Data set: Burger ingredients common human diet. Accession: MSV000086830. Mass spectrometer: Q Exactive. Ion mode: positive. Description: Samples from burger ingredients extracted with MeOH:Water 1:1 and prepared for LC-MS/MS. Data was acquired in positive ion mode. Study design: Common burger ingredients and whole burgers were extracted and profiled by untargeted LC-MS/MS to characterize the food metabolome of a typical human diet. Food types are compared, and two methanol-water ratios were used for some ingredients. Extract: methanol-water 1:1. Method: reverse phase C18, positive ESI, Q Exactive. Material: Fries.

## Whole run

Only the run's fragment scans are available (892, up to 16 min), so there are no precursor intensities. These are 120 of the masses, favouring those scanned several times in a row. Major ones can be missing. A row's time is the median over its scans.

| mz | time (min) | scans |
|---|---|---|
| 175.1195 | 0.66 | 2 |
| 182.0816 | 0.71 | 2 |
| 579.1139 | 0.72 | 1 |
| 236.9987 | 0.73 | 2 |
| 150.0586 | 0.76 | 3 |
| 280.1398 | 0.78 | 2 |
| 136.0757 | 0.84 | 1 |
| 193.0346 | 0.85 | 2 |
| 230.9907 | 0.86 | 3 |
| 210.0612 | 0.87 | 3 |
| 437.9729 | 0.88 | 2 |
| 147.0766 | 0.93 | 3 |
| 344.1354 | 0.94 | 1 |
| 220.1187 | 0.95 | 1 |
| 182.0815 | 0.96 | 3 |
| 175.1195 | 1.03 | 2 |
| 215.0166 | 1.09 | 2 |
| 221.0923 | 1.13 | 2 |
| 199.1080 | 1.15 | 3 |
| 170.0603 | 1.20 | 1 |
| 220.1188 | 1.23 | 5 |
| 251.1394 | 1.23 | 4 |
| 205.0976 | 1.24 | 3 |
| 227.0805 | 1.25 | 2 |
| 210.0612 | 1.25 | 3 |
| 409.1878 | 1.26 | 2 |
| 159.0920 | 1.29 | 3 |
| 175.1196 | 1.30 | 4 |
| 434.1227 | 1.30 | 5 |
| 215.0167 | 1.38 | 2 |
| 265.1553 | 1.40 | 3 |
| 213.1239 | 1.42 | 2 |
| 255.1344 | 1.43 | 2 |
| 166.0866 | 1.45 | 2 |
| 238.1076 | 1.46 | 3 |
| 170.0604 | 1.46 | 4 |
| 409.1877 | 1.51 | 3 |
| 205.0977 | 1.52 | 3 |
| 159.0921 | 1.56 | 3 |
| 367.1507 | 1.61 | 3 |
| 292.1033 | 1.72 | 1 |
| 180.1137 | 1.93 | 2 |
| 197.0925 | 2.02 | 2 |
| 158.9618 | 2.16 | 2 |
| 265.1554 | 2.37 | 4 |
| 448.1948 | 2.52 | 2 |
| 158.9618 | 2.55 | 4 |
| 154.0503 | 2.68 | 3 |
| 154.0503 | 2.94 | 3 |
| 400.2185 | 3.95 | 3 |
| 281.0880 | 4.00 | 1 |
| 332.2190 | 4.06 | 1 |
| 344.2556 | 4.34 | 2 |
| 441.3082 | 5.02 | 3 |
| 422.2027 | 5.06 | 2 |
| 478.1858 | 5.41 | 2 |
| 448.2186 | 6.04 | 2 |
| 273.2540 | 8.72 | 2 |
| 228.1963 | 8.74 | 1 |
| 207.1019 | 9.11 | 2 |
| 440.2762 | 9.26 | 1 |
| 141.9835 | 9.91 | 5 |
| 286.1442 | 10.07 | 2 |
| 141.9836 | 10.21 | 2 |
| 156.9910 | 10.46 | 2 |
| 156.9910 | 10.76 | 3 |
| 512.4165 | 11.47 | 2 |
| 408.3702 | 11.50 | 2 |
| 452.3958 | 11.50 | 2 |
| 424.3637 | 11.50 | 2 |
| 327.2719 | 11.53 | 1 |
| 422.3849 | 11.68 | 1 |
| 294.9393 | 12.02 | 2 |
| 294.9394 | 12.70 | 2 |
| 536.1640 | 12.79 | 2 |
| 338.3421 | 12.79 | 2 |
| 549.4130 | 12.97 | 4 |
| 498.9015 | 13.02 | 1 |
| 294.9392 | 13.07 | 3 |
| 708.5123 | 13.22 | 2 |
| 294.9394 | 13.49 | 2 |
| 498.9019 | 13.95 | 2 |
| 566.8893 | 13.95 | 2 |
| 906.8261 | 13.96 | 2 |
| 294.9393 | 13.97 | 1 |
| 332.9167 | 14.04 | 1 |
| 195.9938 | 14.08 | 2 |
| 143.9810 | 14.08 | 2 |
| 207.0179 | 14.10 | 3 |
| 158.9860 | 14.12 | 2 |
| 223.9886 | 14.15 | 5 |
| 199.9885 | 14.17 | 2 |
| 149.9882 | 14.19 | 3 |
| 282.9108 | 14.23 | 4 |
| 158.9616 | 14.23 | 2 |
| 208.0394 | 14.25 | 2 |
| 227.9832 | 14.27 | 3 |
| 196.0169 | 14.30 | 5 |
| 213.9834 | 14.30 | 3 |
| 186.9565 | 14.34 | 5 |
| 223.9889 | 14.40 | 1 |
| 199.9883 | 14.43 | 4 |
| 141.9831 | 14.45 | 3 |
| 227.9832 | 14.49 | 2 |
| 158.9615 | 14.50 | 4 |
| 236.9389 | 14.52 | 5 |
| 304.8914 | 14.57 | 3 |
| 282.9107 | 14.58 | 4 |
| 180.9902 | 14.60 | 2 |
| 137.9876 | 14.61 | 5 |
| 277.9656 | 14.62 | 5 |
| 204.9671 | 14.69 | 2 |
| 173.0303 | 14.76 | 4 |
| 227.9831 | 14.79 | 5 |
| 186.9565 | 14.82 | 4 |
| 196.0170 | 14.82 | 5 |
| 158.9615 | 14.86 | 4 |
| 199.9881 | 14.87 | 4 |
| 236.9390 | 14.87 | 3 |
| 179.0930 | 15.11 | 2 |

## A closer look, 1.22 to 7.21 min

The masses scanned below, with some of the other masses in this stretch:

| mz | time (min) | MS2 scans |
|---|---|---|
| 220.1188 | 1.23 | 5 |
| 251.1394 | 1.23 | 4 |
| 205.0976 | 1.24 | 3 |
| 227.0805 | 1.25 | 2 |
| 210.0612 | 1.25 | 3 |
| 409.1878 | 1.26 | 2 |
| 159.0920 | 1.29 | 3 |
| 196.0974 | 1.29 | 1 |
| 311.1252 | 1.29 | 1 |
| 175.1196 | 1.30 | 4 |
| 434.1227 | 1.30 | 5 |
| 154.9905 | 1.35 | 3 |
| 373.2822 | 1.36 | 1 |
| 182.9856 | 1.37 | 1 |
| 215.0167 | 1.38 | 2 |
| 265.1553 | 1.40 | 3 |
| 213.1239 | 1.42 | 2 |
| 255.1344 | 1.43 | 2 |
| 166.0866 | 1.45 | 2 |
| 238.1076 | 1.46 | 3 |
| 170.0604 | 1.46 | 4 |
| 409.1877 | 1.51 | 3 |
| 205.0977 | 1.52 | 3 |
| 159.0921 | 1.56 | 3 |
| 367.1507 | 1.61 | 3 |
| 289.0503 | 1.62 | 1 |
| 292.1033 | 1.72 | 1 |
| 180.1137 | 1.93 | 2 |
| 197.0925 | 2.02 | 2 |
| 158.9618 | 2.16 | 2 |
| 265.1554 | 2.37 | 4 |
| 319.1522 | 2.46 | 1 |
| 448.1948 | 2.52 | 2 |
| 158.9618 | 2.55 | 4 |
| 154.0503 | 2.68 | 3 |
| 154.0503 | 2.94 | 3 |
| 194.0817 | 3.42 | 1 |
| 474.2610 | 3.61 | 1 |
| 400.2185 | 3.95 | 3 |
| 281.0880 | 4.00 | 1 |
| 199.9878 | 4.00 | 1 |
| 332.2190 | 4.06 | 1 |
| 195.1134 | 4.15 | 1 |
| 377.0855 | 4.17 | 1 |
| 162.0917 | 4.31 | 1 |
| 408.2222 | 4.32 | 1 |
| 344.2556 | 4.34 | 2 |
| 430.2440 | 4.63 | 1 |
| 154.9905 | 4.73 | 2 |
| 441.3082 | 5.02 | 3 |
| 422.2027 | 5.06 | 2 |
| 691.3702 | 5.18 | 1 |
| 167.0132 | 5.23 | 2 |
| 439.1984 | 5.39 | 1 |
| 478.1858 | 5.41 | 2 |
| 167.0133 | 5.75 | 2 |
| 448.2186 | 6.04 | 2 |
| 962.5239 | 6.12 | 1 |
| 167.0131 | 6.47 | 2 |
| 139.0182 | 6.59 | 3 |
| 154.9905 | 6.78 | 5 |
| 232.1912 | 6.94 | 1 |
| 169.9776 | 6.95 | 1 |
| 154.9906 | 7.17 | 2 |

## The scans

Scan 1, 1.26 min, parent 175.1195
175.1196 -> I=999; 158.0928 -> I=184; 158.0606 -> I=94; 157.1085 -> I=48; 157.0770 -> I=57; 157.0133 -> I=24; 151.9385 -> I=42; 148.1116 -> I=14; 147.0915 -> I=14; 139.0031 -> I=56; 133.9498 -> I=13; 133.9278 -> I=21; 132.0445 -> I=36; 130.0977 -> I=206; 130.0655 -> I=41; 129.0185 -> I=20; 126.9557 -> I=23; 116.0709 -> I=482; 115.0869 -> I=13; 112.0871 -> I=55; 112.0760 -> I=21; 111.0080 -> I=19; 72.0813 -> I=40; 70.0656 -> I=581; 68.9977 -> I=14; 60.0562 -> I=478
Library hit: Arginine; C6H14N4O2; [M+H]+; N=C(N)NCCCC(N)C(=O)O. Class: Organic acids and derivatives > Carboxylic acids and derivatives.
Peak formulas, by exact mass: 70.0656 C4H8N+; 72.0813 C4H10N+; 112.0871 C5H10N3+ (CH5NO2 lost); 115.0869 C5H11N2O+ (CH4N2O lost); 116.0709 C5H10NO2+ (piece *CCCC(N)C(=O)O); 130.0977 C5H12N3O+ (CH3NO lost); 157.1085 C6H13N4O+ (H2O lost); 158.0928 C6H12N3O2+ (NH3 lost); 175.1196 C6H15N4O2+ (precursor)

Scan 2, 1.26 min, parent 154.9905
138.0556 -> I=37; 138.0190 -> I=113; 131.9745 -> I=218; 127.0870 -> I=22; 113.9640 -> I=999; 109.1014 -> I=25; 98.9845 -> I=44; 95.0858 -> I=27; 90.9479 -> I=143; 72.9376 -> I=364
Reads as inorganic or metal-containing ion. Confidence 0.80.

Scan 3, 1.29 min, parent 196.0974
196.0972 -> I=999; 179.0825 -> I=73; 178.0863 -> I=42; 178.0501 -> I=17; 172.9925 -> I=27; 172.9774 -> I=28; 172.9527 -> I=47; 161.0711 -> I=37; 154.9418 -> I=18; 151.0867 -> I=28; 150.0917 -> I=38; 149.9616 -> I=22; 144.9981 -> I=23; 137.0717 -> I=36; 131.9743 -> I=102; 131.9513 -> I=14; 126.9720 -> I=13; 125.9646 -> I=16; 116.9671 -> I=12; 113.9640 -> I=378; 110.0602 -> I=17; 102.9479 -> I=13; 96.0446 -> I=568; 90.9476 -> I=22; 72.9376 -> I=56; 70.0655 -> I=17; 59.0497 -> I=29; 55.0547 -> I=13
Tentative composition C10H14NO3+. This ion alone may not settle the call. Confidence 0.73.
Peak formulas, by exact mass: 59.0497 C3H7O+; 96.0446 C5H6NO+; 150.0917 C9H12NO+ (CH2O2 lost); 178.0863 C10H12NO2+ (H2O lost); 196.0972 C10H14NO3+ (precursor)

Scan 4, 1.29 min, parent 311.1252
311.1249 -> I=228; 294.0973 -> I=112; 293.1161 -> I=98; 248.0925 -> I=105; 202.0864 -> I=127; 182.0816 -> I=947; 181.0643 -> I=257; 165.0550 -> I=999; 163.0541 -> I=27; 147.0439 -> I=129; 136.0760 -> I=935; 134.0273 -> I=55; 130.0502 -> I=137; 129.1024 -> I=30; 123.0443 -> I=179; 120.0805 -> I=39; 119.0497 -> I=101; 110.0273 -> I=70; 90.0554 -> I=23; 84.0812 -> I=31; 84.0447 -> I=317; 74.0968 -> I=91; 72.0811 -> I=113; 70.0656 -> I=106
Putatively Glutamyltyrosine (C14H18N2O6, [M+H]+): c1cc(O)ccc1CC(N=C(O)CCC(N)C(=O)O)C(=O)O Regioisomers cannot be ruled out by MS2. Compound class: Carboxylic acids and derivatives.
Peak formulas, by exact mass: 84.0447 C4H6NO+; 119.0497 C8H7O+; 123.0443 C7H7O2+; 130.0502 C5H8NO3+; 136.0760 C8H10NO+ tyrosine immonium; 147.0439 C9H7O2+; 165.0550 C9H9O3+ (piece *C(Cc1ccc(O)cc1)C(=O)O); 182.0816 C9H12NO3+; 202.0864 C12H12NO2+; 248.0925 C13H14NO4+ (CH5NO2 lost); 294.0973 C14H16NO6+ (NH3 lost); 311.1249 C14H19N2O6+ (precursor)

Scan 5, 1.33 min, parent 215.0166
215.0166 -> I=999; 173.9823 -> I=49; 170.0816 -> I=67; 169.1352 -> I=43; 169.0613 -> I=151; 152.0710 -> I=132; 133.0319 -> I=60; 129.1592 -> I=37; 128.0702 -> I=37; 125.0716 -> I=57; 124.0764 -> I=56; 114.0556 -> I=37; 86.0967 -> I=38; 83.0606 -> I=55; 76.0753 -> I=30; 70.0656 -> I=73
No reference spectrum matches. No confident formula.

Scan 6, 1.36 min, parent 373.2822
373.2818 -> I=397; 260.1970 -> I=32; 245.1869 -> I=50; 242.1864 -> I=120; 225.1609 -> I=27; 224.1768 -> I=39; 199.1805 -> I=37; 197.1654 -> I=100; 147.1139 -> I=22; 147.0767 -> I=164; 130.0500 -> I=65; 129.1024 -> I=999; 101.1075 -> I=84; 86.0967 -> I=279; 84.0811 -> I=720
Tentatively Leu-Lys-Leu, CC(C)CC(N)C(=O)NC(CCCCN)C(=O)NC(CC(C)C)C(=O)O or a related isomer (C18H36N4O4, [M+H]+). Confidence 0.52. Likely class: Polypeptides.
Peak formulas, by exact mass: 84.0811 C5H10N+; 86.0967 C5H12N+; 101.1075 C5H13N2+; 129.1024 C6H13N2O+; 130.0500 C5H8NO3+; 147.0767 C5H11N2O3+; 197.1654 C11H21N2O+; 242.1864 C12H24N3O2+; 245.1869 C12H25N2O3+; 373.2818 C18H37N4O4+ (precursor)

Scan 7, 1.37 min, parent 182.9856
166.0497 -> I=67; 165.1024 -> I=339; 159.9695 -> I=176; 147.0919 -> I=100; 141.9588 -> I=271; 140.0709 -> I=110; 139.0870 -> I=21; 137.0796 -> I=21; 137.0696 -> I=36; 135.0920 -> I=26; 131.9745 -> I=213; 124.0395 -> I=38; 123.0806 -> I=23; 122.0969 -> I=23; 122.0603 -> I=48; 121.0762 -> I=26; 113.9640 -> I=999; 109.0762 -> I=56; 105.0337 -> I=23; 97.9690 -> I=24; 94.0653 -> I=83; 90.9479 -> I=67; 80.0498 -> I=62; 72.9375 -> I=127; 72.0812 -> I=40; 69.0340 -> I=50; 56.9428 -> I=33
Reads as inorganic or metal-containing ion. Confidence 0.80.

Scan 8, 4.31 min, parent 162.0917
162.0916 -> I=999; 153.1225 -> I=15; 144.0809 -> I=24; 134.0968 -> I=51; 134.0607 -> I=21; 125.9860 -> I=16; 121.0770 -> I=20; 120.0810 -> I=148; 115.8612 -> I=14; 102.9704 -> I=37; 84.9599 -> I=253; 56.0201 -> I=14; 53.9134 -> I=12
Tentative composition C10H12NO+.

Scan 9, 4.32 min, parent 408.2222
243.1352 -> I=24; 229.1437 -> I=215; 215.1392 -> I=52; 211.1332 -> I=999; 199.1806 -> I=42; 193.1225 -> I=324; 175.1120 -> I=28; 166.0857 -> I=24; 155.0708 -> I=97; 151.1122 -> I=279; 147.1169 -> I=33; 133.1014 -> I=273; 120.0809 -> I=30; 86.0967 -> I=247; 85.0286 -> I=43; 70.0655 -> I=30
Tentative composition C18H34NO9+. A better scan would help confirm this. Confidence 0.60.
Peak formulas, by exact mass: 85.0286 C4H5O2+; 133.1014 C10H13+; 151.1122 C10H15O+; 155.0708 C8H11O3+; 193.1225 C12H17O2+; 211.1332 C12H19O3+; 229.1437 C12H21O4+

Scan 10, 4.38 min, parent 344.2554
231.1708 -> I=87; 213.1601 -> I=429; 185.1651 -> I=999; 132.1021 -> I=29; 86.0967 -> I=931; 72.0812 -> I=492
C17H34N3O4+; most likely C17H33N3O4 as [M+H]+. No structure assigned. Confidence 0.99. Likely class: Polypeptides.
Candidates for C17H33N3O4 [M+H]+, with the chance of each: 0.06 Val-Ile-Ile, CCC(C)C(NC(=O)C(NC(=O)C(N)C(C)C)C(C)CC)C(=O)O; 0.04 Val-Ile-Leu, CCC(C)C(NC(=O)C(N)C(C)C)C(=O)NC(CC(C)C)C(=O)O; 0.03 Val-Leu-Ile, CCC(C)C(NC(=O)C(CC(C)C)NC(=O)C(N)C(C)C)C(=O)O; 0.87 not listed
Peak formulas, by exact mass: 72.0812 C4H10N+; 86.0967 C5H12N+; 185.1651 C10H21N2O+; 213.1601 C11H21N2O2+; 231.1708 C11H23N2O3+

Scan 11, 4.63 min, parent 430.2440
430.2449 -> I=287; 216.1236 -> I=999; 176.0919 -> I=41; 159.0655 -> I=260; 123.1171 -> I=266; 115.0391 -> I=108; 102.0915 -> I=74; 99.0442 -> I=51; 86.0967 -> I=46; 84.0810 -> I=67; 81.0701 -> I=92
[M+H]+ of C21H35NO8, probably COC(=O)CCC(=O)OCCN1C(C)(C)CC(OC(=O)CCC(=O)OC)CC1(C)C. Confidence 0.77. Likely class: Carboxylic acids and derivatives.
Candidates for C21H35NO8 [M+H]+, with the chance of each: 0.77 COC(=O)CCC(=O)OCCN1C(C)(C)CC(OC(=O)CCC(=O)OC)CC1(C)C; 0.23 not listed
Peak formulas, by exact mass: 81.0701 C6H9+; 84.0810 C5H10N+ tetrahydropyridinium (piperidine type); 86.0967 C5H12N+; 99.0442 C5H7O2+; 102.0915 C5H12NO+; 115.0391 C5H7O3+ (piece *C(=O)CCC(=O)OC); 123.1171 C9H15+; 159.0655 C7H11O4+ (piece *CCOC(=O)CCC(=O)OC); 176.0919 C7H14NO4+; 216.1236 C10H18NO4+; 430.2449 C21H36NO8+ (precursor)

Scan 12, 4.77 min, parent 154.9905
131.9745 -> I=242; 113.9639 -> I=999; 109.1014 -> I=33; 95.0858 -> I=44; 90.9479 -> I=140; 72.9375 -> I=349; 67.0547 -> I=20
Reads as inorganic or metal-containing ion. Confidence 0.80.

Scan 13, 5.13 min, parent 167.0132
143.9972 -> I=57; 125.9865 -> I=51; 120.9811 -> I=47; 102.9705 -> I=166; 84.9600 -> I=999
Reads as inorganic or metal-containing ion. Confidence 0.80.

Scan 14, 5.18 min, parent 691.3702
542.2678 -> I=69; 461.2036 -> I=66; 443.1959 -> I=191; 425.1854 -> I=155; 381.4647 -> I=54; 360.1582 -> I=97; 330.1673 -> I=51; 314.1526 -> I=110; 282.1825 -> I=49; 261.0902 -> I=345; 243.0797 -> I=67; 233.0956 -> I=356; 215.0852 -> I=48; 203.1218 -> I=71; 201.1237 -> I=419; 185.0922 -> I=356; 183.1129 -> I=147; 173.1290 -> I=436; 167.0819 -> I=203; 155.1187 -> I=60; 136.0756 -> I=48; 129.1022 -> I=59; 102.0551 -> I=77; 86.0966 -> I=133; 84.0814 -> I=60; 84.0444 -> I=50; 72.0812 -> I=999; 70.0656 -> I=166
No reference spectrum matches. No confident formula. Fragments with one fitting formula: 173.1290 C8H17N2O2+, 167.0819 C8H11N2O2+, 155.1187 C8H15N2O+, 129.1022 C6H13N2O+, 102.0551 C4H8NO2+, 86.0966 C5H12N+, 84.0814 C5H10N+, 84.0444 C4H6NO+, 72.0812 C4H10N+, 70.0656 C4H8N+. Often a marker: 70.0656 (proline immonium); isomers are possible.

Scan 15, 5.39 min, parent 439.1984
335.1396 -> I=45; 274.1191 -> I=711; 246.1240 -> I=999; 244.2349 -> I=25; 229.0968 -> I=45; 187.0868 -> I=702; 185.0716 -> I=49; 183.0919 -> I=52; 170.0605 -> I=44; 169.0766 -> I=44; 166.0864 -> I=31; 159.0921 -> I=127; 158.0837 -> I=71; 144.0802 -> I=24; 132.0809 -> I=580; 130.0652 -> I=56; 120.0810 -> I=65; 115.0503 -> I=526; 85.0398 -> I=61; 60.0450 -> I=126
Likely NC(CO)C(=O)NC(Cc1c[nH]c2ccccc12)C(=O)NC(Cc1ccccc1)C(=O)O or a close isomer (C23H26N4O5, [M+H]+). Confidence 0.73.
Peak formulas, by exact mass: 60.0450 C2H6NO+; 85.0398 C3H5N2O+; 115.0503 C4H7N2O2+; 120.0810 C8H10N+; 130.0652 C9H8N+; 132.0809 C9H10N+; 159.0921 C10H11N2+; 169.0766 C11H9N2+; 170.0605 C11H8NO+; 183.0919 C12H11N2+; 185.0716 C11H9N2O+; 187.0868 C11H11N2O+; 229.0968 C13H13N2O2+; 246.1240 C13H16N3O2+; 274.1191 C14H16N3O3+; 335.1396 C20H19N2O3+

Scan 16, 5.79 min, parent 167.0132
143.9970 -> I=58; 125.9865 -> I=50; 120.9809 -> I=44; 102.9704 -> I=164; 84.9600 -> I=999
Reads as inorganic or metal-containing ion. Confidence 0.80.

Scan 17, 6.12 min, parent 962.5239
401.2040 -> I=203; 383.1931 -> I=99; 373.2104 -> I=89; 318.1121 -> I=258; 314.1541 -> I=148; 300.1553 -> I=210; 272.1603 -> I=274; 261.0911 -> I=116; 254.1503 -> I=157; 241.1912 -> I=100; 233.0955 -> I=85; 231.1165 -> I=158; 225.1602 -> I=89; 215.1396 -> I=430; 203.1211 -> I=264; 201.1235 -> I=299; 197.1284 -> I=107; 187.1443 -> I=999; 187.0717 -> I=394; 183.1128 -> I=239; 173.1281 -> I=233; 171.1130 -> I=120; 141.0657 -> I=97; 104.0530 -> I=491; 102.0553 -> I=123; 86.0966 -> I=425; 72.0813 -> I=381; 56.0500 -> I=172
C42H76N9O14S+; most likely C42H75N9O14S as [M+H]+. No structure assigned. Confidence 0.70.
Peak formulas, by exact mass: 56.0500 C3H6N+; 72.0813 C4H10N+; 86.0966 C5H12N+; 102.0553 C4H8NO2+; 104.0530 C4H10NS+; 141.0657 C6H9N2O2+; 171.1130 C8H15N2O2+; 173.1281 C8H17N2O2+; 183.1128 C9H15N2O2+; 187.0717 C7H11N2O4+; 187.1443 C9H19N2O2+; 197.1284 C10H17N2O2+; 201.1235 C9H17N2O3+; 203.1211 C9H19N2OS+; 215.1396 C10H19N2O3+; 241.1912 C13H25N2O2+; 272.1603 C12H22N3O4+; 300.1553 C13H22N3O5+

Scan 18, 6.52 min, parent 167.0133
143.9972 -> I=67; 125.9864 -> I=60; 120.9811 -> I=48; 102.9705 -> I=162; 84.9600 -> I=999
Reads as inorganic or metal-containing ion. Confidence 0.80.

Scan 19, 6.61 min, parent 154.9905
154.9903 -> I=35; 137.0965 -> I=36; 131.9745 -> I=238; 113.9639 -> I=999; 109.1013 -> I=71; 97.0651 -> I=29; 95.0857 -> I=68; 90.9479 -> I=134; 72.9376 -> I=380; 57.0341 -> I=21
Reads as inorganic or metal-containing ion. Confidence 0.80.

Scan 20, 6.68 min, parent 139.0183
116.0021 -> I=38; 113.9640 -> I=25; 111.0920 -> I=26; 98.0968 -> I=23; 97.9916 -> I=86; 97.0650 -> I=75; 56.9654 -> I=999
Likely calcium adduct ion: CaC4H7N2O+. A better scan would help confirm this. Confidence 0.90.

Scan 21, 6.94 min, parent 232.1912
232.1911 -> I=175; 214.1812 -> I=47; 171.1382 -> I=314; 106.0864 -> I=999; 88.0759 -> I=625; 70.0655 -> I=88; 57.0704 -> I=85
[M+H]+ of C12H25NO3, probably N,N-bis(2-hydroxyethyl)octanamide, CCCCCCCC(=O)N(CCO)CCO. Confidence 0.78. Likely class: Fatty Acyls.
Candidates for C12H25NO3 [M+H]+, with the chance of each: 0.78 N,N-bis(2-hydroxyethyl)octanamide, CCCCCCCC(=O)N(CCO)CCO; 0.22 not listed
Peak formulas, by exact mass: 57.0704 C4H9+ (piece *CCCC); 70.0655 C4H8N+; 88.0759 C4H10NO+; 106.0864 C4H12NO2+ (piece *N(CCO)CCO); 171.1382 C10H19O2+ (C2H7NO lost); 214.1812 C12H24NO2+ (H2O lost); 232.1911 C12H26NO3+ (precursor)

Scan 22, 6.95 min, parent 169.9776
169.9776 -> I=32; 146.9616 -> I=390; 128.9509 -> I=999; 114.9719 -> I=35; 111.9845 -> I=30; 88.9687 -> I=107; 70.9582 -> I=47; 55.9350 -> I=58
Reads as inorganic or metal-containing ion. Confidence 0.80.

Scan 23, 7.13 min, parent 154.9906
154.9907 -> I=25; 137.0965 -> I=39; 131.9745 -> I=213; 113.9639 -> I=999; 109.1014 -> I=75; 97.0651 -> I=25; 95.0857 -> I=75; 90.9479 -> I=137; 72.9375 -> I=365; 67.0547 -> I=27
Reads as inorganic or metal-containing ion. Confidence 0.80.

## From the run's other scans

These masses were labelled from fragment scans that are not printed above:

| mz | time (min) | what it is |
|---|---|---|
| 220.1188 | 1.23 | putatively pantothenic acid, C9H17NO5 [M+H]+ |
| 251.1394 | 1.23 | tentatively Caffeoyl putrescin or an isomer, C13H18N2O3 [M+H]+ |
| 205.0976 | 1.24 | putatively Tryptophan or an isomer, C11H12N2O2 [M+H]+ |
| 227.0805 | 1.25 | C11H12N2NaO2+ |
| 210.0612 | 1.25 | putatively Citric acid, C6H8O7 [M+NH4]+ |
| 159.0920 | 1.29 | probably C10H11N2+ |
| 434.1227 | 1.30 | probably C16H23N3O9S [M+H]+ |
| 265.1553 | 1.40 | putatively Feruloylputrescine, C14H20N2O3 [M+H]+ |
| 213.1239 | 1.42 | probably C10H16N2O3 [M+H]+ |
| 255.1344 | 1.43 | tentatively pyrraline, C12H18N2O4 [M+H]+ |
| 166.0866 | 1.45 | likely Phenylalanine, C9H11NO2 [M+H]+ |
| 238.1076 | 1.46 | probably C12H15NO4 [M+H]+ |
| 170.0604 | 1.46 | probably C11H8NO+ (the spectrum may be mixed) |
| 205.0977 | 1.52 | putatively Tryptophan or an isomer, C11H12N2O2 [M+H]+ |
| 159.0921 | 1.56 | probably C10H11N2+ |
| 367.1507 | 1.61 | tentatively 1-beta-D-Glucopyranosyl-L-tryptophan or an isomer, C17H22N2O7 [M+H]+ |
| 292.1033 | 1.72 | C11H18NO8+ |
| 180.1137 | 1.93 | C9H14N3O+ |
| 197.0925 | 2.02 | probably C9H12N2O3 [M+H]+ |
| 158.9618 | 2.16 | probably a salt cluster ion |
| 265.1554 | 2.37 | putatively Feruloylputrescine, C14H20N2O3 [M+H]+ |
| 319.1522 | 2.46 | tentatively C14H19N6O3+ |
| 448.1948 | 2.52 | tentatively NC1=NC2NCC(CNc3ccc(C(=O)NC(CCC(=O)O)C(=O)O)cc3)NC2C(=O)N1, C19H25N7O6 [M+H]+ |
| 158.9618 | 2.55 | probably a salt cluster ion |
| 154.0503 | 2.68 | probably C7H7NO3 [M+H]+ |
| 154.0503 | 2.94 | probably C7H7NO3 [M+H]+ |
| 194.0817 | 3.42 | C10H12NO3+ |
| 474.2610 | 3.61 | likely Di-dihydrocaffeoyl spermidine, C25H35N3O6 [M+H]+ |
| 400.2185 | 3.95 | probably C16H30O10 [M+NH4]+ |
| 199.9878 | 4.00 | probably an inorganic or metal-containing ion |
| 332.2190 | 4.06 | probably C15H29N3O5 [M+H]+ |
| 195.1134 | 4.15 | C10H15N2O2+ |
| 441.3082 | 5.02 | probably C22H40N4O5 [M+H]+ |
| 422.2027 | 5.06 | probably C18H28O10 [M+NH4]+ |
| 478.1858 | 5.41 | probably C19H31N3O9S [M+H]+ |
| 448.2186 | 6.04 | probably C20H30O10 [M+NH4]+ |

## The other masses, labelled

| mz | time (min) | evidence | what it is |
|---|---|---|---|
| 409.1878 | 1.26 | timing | probably [2M+H]+ of the molecule that gives 205.0976 (putatively Tryptophan or an isomer) |
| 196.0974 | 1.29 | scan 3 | tentatively C10H14NO3+ |
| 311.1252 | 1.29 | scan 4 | putatively Glutamyltyrosine, C14H18N2O6 [M+H]+ |
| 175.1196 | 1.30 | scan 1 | putatively Arginine, C6H14N4O2 [M+H]+ |
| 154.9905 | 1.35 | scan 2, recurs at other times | probably an inorganic or metal-containing ion (perhaps background, or a peak's tail) |
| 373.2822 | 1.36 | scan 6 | tentatively Leu-Lys-Leu or an isomer, C18H36N4O4 [M+H]+ |
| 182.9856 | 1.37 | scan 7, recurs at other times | probably an inorganic or metal-containing ion (perhaps background, or a peak's tail) |
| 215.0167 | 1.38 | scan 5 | unlabelled |
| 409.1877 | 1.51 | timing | probably [2M+H]+ of the molecule that gives 205.0977 (putatively Tryptophan or an isomer) |
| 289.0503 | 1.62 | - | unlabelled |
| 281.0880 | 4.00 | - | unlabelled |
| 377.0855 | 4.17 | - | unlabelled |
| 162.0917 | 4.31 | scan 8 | tentatively C10H12NO+ |
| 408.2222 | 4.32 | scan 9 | tentatively C18H34NO9+ |
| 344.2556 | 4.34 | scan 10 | probably C17H33N3O4 [M+H]+ |
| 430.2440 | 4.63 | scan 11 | likely COC(=O)CCC(=O)OCCN1C(C)(C)CC(OC(=O)CCC(=O)OC)CC1(C)C, C21H35NO8 [M+H]+, usually a lab contaminant |
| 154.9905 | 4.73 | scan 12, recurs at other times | probably an inorganic or metal-containing ion (perhaps background, or a peak's tail) |
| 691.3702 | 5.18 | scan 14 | unlabelled |
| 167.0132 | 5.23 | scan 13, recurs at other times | probably an inorganic or metal-containing ion (perhaps background, or a peak's tail) |
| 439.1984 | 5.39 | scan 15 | likely NC(CO)C(=O)NC(Cc1c[nH]c2ccccc12)C(=O)NC(Cc1ccccc1)C(=O)O or an isomer, C23H26N4O5 [M+H]+ |
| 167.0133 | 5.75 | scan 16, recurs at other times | probably an inorganic or metal-containing ion (perhaps background, or a peak's tail) |
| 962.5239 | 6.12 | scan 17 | probably C42H75N9O14S [M+H]+ |
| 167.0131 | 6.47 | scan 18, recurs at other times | probably an inorganic or metal-containing ion (perhaps background, or a peak's tail) |
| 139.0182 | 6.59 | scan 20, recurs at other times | probably a calcium adduct ion (perhaps background, or a peak's tail) |
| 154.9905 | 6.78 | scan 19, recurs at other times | probably an inorganic or metal-containing ion (perhaps background, or a peak's tail) |
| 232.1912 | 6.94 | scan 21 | likely N,N-bis(2-hydroxyethyl)octanamide, C12H25NO3 [M+H]+, usually a lab contaminant |
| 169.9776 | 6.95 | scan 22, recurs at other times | probably an inorganic or metal-containing ion (perhaps background, or a peak's tail) |
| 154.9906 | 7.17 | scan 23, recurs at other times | probably an inorganic or metal-containing ion (perhaps background, or a peak's tail) |

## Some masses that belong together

- At 1.24 min, 2 masses probably come from one molecule, putatively Tryptophan or an isomer (C11H12N2O2): 205.0976 [M+H]+ and 409.1878 [2M+H]+.
- At 1.52 min, 2 masses probably come from one molecule, putatively Tryptophan or an isomer (C11H12N2O2): 205.0977 [M+H]+ and 409.1877 [2M+H]+.